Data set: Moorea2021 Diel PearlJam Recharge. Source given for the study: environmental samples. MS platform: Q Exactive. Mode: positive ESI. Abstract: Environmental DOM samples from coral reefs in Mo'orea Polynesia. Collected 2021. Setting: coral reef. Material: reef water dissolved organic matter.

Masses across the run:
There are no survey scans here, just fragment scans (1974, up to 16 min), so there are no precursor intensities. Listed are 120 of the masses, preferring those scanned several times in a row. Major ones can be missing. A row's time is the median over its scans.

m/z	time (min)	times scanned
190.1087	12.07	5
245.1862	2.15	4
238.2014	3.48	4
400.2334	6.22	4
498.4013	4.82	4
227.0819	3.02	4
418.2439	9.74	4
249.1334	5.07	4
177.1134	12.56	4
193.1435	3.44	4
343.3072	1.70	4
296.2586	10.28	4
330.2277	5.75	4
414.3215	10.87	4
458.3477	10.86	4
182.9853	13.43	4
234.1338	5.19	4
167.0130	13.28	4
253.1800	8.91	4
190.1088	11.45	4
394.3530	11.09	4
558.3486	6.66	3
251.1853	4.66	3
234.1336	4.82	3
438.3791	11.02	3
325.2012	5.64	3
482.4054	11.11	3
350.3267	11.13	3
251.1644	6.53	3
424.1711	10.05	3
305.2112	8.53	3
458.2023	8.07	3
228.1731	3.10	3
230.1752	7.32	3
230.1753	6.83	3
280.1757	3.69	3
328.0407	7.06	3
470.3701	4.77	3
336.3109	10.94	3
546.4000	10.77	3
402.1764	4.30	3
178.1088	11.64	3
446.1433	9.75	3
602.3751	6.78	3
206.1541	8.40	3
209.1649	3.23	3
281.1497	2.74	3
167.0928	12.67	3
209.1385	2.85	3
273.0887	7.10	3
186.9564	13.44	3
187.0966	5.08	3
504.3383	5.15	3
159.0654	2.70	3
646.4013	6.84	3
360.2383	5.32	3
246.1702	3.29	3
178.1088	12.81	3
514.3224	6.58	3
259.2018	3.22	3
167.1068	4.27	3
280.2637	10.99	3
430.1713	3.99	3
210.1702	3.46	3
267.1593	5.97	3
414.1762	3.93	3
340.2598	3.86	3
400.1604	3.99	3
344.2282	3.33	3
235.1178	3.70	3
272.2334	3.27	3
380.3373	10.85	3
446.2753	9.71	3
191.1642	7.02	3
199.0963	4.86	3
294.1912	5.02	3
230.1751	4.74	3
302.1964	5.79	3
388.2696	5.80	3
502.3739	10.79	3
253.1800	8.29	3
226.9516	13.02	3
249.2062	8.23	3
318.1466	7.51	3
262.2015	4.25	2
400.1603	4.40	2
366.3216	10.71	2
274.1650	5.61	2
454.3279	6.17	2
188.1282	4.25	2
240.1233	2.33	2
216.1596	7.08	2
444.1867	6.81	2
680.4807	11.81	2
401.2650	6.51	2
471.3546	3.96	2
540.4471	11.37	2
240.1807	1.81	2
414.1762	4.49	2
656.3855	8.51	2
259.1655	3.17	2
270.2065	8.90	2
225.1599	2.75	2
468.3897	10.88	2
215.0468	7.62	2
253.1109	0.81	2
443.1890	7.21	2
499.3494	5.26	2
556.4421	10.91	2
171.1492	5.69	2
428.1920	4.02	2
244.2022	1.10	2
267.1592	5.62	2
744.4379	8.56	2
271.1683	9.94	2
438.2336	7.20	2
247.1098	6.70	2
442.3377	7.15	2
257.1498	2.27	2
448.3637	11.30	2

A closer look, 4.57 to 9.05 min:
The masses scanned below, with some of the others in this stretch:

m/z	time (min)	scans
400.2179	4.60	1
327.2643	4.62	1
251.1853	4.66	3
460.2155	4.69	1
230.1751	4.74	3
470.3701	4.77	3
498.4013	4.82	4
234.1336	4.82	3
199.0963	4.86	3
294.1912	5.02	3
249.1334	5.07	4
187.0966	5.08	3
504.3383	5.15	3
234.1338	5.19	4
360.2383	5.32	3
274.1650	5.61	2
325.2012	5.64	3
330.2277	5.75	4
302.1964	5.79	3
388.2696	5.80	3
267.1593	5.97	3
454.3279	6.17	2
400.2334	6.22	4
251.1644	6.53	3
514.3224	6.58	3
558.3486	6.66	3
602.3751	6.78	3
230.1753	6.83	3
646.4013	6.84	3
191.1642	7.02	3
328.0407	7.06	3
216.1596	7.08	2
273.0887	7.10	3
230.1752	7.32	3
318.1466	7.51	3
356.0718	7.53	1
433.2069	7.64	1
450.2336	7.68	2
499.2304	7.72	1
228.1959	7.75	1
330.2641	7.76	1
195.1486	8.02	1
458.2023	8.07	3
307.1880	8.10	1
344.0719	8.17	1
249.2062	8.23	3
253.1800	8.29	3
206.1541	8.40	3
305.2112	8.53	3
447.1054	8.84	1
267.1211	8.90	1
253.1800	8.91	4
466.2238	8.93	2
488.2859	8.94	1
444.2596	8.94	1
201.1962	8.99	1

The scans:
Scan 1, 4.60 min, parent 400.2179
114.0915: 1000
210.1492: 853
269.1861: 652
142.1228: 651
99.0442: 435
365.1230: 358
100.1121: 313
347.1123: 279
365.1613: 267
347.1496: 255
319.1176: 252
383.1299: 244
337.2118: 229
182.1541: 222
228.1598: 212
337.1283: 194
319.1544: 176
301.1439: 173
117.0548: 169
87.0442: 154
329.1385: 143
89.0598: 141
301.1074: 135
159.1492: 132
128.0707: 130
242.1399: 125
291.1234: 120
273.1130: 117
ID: Tentative composition C16H34NO10+. This scan alone may not settle the call. Confidence 0.88.
Assigned peaks: 210.1492 C12H20NO2+; 182.1541 C11H20NO+; 117.0548 C5H9O3+; 99.0442 C5H7O2+; 89.0598 C4H9O2+; 87.0442 C4H7O2+

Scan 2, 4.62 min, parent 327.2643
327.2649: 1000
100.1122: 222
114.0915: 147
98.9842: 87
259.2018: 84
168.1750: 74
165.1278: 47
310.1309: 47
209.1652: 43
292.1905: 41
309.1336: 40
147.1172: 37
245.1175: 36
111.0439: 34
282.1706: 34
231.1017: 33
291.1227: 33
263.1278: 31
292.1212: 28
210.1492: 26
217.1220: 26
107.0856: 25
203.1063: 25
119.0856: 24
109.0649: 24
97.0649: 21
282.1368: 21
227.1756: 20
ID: Tentative composition C18H35N2O3+. Confidence 0.53.
Assigned peaks: 327.2649 C18H35N2O3+ precursor; 259.2018 C13H27N2O3+; 227.1756 C12H23N2O2+; 210.1492 C12H20NO2+; 209.1652 C12H21N2O+; 168.1750 C11H22N+; 165.1278 C11H17O+; 147.1172 C11H15+; 119.0856 C9H11+; 114.0915 C6H12NO+; 111.0439 C6H7O2+; 109.0649 C7H9O+; 107.0856 C8H11+; 100.1122 C6H14N+; 97.0649 C6H9O+

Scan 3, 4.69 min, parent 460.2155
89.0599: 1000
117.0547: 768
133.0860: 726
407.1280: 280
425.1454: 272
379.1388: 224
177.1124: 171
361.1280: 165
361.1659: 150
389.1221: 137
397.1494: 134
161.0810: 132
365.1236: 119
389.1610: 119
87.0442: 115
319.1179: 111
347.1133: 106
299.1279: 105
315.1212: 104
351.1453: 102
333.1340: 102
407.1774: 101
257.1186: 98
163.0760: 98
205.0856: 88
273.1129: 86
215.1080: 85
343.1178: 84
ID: Fragments with one fitting formula: 161.0810 C7H13O4+, 133.0860 C6H13O3+, 117.0547 C5H9O3+, 89.0599 C4H9O2+, 87.0442 C4H7O2+.

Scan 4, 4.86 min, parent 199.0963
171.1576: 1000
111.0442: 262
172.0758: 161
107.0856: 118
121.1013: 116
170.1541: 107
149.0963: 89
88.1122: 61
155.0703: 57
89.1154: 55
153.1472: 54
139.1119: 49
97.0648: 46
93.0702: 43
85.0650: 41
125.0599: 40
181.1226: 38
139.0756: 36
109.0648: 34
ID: Composition C10H15O4+; not identified further. This scan alone may not settle the call. Some main peaks are unassigned, so the spectrum may be mixed.

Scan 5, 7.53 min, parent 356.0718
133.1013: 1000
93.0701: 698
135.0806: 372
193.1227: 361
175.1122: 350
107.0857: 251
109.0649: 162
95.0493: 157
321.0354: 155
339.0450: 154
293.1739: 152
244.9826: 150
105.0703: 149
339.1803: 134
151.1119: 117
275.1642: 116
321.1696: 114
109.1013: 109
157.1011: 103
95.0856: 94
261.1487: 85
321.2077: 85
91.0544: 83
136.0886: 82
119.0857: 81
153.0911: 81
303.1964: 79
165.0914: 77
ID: Tentative formulas, best first: C16H19ClNO4S+ 0.34. Precursor loses NH3 to 339.0450, H2O + NH3 to 321.0354. Fragments with one fitting formula: 151.1119 C10H15O+, 135.0806 C9H11O+, 133.1013 C10H13+, 119.0857 C9H11+, 109.1013 C8H13+, 109.0649 C7H9O+, 107.0857 C8H11+, 105.0703 C8H9+, 95.0856 C7H11+, 95.0493 C6H7O+, 93.0701 C7H9+, 91.0544 C7H7+.

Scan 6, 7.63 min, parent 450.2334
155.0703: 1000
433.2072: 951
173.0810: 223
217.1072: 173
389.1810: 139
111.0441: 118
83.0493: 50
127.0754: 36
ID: Likely 1,4,7,14,17,20-hexaoxacyclohexacosane-8,13,21,26-tetrone, O=C1CCCCC(=O)OCCOCCOC(=O)CCCCC(=O)OCCOCCO1 (C20H32O10, [M+NH4]+). Confidence 0.73. Likely class: Carboxylic acids and derivatives.
Assigned peaks: 433.2072 C20H33O10+; 389.1810 C18H29O9+; 217.1072 C10H17O5+; 173.0810 C8H13O4+; 155.0703 C8H11O3+; 111.0441 C6H7O2+; 83.0493 C5H7O+
Candidates for C20H32O10 [M+NH4]+, with the chance of each: 1,4,7,14,17,20-hexaoxacyclohexacosane-8,13,21,26-tetrone, O=C1CCCCC(=O)OCCOCCOC(=O)CCCCC(=O)OCCOCCO1: 73%; not listed: 27%

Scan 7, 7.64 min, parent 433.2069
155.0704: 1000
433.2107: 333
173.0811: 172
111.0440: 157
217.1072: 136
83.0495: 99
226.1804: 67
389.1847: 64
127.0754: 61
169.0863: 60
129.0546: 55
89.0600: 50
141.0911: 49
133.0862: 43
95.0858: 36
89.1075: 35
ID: Appears at about the same time as scan 6, and the two masses fit one molecule, C20H32O10, as [M+NH4]+ there and [M+H]+ here. [M+H]+ of C20H32O10; best candidate, uncertain: 1,4,7,14,17,20-hexaoxacyclohexacosane-8,13,21,26-tetrone, O=C1CCCCC(=O)OCCOCCOC(=O)CCCCC(=O)OCCOCCO1. Confidence 0.64. Likely class: Carboxylic acids and derivatives.
Assigned peaks: 433.2107 C20H33O10+ precursor; 217.1072 C10H17O5+; 173.0811 C8H13O4+; 169.0863 C9H13O3+; 155.0704 C8H11O3+; 141.0911 C8H13O2+; 133.0862 C6H13O3+; 129.0546 C6H9O3+; 127.0754 C7H11O2+; 111.0440 C6H7O2+; 89.0600 C4H9O2+; 83.0495 C5H7O+
Candidates for C20H32O10 [M+H]+, with the chance of each: 1,4,7,14,17,20-hexaoxacyclohexacosane-8,13,21,26-tetrone, O=C1CCCCC(=O)OCCOCCOC(=O)CCCCC(=O)OCCOCCO1: 64%; not listed: 36%

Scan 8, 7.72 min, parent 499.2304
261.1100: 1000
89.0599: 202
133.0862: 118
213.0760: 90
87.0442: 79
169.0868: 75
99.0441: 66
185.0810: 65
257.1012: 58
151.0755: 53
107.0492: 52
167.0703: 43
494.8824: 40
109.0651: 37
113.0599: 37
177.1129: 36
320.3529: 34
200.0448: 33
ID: Tentative composition C26H36NaO8+. Confidence 0.55.
Assigned peaks: 261.1100 C13H18NaO4+; 213.0760 C10H13O5+; 185.0810 C9H13O4+; 169.0868 C9H13O3+; 167.0703 C9H11O3+; 151.0755 C9H11O2+; 133.0862 C6H13O3+; 107.0492 C7H7O+; 99.0441 C5H7O2+; 89.0599 C4H9O2+; 87.0442 C4H7O2+

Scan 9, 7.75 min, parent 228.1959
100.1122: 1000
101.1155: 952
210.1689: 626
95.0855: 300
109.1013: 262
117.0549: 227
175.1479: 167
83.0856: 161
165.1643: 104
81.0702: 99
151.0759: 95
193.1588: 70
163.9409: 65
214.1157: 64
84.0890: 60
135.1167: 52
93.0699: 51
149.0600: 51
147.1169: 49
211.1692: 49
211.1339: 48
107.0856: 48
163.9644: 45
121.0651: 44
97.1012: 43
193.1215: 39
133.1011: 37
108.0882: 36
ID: Tentatively 13-aminotridec-8-enoic acid, NCCCCC=CCCCCCCC(=O)O or a related isomer (C13H25NO2, [M+H]+). Confidence 0.64.
Assigned peaks: 211.1692 C13H23O2+; 193.1588 C13H21O+; 175.1479 C13H19+; 165.1643 C12H21+; 147.1169 C11H15+; 135.1167 C10H15+; 121.0651 C8H9O+; 109.1013 C8H13+; 107.0856 C8H11+; 100.1122 C6H14N+; 97.1012 C7H13+; 95.0855 C7H11+; 93.0699 C7H9+; 83.0856 C6H11+; 81.0702 C6H9+

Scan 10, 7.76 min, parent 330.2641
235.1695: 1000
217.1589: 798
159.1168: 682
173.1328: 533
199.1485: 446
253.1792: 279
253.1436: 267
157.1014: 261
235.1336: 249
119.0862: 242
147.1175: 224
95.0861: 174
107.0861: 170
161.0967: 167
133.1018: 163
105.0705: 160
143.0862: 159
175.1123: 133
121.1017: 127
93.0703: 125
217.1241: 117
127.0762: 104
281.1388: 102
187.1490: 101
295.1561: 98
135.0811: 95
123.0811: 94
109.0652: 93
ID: C18H36NO4+; most likely C18H32O4 as [M+NH4]+. No structure assigned. Confidence 0.88.
Assigned peaks: 253.1792 C15H25O3+; 235.1695 C15H23O2+; 217.1589 C15H21O+; 199.1485 C15H19+; 175.1123 C12H15O+; 173.1328 C13H17+; 161.0967 C11H13O+; 159.1168 C12H15+; 157.1014 C12H13+; 147.1175 C11H15+; 143.0862 C11H11+; 135.0811 C9H11O+; 133.1018 C10H13+; 127.0762 C7H11O2+; 123.0811 C8H11O+; 121.1017 C9H13+; 119.0862 C9H11+; 109.0652 C7H9O+; 107.0861 C8H11+; 105.0705 C8H9+; 95.0861 C7H11+; 93.0703 C7H9+

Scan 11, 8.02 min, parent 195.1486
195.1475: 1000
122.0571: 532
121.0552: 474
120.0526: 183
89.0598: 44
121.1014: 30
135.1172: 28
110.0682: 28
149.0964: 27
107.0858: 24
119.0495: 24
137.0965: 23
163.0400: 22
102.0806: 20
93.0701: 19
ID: Fragments with one fitting formula: 149.0964 C10H13O+, 135.1172 C10H15+, 121.1014 C9H13+.

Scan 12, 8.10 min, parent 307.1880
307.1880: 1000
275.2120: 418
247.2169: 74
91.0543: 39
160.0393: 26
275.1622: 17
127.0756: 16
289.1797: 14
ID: Tentative composition C16H28NaO4+.

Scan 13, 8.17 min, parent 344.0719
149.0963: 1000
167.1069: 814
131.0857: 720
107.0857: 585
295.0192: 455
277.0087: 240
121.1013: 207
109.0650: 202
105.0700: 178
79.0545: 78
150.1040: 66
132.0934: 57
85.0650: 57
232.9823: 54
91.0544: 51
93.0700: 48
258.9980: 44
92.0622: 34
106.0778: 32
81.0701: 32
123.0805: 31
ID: Tentative formulas, best first: C15H19ClNO4S+ 0.16. Fragments with one fitting formula: 131.0857 C10H11+, 121.1013 C9H13+, 109.0650 C7H9O+, 107.0857 C8H11+, 105.0700 C8H9+, 91.0544 C7H7+, 85.0650 C5H9O+, 79.0545 C6H7+.

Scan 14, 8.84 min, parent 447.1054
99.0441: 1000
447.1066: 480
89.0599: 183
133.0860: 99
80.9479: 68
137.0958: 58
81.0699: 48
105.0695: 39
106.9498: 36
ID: C20H24KO9+; most likely C20H24O9 as [M+K]+. No structure assigned. This ion alone may not settle the call. Confidence 0.85.
Assigned peaks: 447.1066 C20H24KO9+ precursor; 137.0958 C9H13O+; 133.0860 C6H13O3+; 99.0441 C5H7O2+; 89.0599 C4H9O2+; 81.0699 C6H9+

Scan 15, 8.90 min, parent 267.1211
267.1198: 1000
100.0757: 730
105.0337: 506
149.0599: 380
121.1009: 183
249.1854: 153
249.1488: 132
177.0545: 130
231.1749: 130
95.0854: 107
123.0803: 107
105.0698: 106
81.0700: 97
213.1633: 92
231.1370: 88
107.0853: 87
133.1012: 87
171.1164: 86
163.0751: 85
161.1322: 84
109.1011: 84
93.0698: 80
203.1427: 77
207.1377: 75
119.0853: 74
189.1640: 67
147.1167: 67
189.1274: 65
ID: Fragments with one fitting formula: 161.1322 C12H17+, 147.1167 C11H15+, 133.1012 C10H13+, 123.0803 C8H11O+, 121.1009 C9H13+, 119.0853 C9H11+, 109.1011 C8H13+, 107.0853 C8H11+, 105.0698 C8H9+, 100.0757 C5H10NO+, 95.0854 C7H11+, 93.0698 C7H9+, 81.0700 C6H9+.

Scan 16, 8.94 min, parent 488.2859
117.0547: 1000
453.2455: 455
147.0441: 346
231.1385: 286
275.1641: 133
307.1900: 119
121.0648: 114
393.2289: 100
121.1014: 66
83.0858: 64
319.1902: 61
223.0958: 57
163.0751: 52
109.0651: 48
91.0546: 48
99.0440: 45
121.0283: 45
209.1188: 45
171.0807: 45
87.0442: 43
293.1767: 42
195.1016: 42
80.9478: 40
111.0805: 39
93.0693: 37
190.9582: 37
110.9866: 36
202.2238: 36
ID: C24H42NO9+; most likely C24H38O9 as [M+NH4]+. No structure assigned. Confidence 0.87.
Assigned peaks: 393.2289 C22H33O6+; 307.1900 C18H27O4+; 231.1385 C15H19O2+; 223.0958 C12H15O4+; 195.1016 C11H15O3+; 171.0807 C12H11O+; 163.0751 C10H11O2+; 147.0441 C9H7O2+; 121.1014 C9H13+; 121.0648 C8H9O+; 121.0283 C7H5O2+; 117.0547 C5H9O3+; 109.0651 C7H9O+; 99.0440 C5H7O2+; 91.0546 C7H7+; 87.0442 C4H7O2+; 83.0858 C6H11+

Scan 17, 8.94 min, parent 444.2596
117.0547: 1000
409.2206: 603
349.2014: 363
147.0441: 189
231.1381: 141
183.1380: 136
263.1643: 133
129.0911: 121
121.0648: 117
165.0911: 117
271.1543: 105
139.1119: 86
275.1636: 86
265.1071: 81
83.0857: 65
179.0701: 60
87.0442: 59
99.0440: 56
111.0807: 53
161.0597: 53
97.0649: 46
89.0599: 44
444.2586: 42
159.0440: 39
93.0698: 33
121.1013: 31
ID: C22H38NO8+; most likely C22H34O8 as [M+NH4]+. No structure assigned. Confidence 0.86.
Assigned peaks: 444.2586 C22H38NO8+ precursor; 349.2014 C20H29O5+; 271.1543 C14H23O5+; 263.1643 C16H23O3+; 231.1381 C15H19O2+; 183.1380 C11H19O2+; 179.0701 C10H11O3+; 165.0911 C10H13O2+; 161.0597 C10H9O2+; 147.0441 C9H7O2+; 139.1119 C9H15O+; 129.0911 C7H13O2+; 121.0648 C8H9O+; 117.0547 C5H9O3+; 111.0807 C7H11O+; 99.0440 C5H7O2+; 97.0649 C6H9O+; 89.0599 C4H9O2+; 87.0442 C4H7O2+; 83.0857 C6H11+

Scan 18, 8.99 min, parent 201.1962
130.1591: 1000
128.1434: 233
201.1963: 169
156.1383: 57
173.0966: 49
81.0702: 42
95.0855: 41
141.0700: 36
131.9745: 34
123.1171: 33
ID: C11H25N2O+; most likely C11H24N2O as [M+H]+. No structure assigned. Confidence 0.87.
Assigned peaks: 201.1963 C11H25N2O+ precursor; 156.1383 C9H18NO+; 130.1591 C8H20N+; 128.1434 C8H18N+; 95.0855 C7H11+; 81.0702 C6H9+

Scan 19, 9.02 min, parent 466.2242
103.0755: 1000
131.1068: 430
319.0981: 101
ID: Fragments with one fitting formula: 131.1068 C7H15O2+, 103.0755 C5H11O2+.

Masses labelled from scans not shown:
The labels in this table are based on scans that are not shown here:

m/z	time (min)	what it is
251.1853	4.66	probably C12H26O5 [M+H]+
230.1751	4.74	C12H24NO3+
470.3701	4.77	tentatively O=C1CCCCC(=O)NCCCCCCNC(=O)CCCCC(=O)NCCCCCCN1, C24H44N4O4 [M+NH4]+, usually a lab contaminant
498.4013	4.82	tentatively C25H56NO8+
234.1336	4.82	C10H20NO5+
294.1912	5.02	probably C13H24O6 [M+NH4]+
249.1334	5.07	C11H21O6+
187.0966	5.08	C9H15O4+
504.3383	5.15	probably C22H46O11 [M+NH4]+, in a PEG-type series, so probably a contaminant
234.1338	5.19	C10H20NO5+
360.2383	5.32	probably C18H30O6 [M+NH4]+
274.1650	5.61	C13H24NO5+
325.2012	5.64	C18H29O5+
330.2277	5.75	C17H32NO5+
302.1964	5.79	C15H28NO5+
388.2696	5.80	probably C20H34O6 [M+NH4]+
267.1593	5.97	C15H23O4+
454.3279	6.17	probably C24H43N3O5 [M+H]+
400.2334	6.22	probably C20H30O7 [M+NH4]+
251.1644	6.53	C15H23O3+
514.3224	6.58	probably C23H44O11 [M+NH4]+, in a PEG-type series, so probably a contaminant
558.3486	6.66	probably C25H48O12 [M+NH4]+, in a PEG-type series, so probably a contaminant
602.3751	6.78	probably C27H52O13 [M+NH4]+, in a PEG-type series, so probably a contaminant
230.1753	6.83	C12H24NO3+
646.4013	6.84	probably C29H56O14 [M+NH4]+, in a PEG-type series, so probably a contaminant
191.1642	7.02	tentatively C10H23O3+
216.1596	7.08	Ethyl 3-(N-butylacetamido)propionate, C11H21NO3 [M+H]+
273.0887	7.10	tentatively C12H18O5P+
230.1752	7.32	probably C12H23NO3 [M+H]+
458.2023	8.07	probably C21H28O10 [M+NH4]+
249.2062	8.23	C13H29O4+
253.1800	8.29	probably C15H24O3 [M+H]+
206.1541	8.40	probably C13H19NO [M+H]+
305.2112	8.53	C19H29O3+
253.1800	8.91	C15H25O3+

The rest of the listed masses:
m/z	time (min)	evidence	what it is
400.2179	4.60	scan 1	tentatively C16H34NO10+
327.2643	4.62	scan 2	tentatively C18H35N2O3+
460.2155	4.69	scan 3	no label
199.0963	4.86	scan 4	probably C10H15O4+ (the spectrum may be mixed)
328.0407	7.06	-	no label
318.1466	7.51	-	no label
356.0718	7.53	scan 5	no label
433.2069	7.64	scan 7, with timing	probably [M+H]+ of the molecule that gives 450.2336 (C20H32O10), usually a lab contaminant
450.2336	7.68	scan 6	likely 1,4,7,14,17,20-hexaoxacyclohexacosane-8,13,21,26-tetrone, C20H32O10 [M+NH4]+, usually a lab contaminant
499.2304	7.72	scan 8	tentatively C26H36NaO8+
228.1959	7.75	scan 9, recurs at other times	tentatively 13-aminotridec-8-enoic acid or an isomer, C13H25NO2 [M+H]+ (perhaps background, or a peak's tail)
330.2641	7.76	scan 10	probably C18H32O4 [M+NH4]+
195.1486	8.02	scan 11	no label
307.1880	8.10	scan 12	tentatively C16H28NaO4+
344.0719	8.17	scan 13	no label
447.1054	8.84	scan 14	probably C20H24O9 [M+K]+
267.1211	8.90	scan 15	no label
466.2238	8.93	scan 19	no label
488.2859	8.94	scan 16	probably C24H38O9 [M+NH4]+
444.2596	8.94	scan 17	probably C22H34O8 [M+NH4]+
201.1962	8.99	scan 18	probably C11H24N2O [M+H]+

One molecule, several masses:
- At 7.68 min, 2 masses probably come from one molecule, likely 1,4,7,14,17,20-hexaoxacyclohexacosane-8,13,21,26-tetrone (C20H32O10), usually a lab contaminant: 450.2336 [M+NH4]+ and 433.2069 [M+H]+.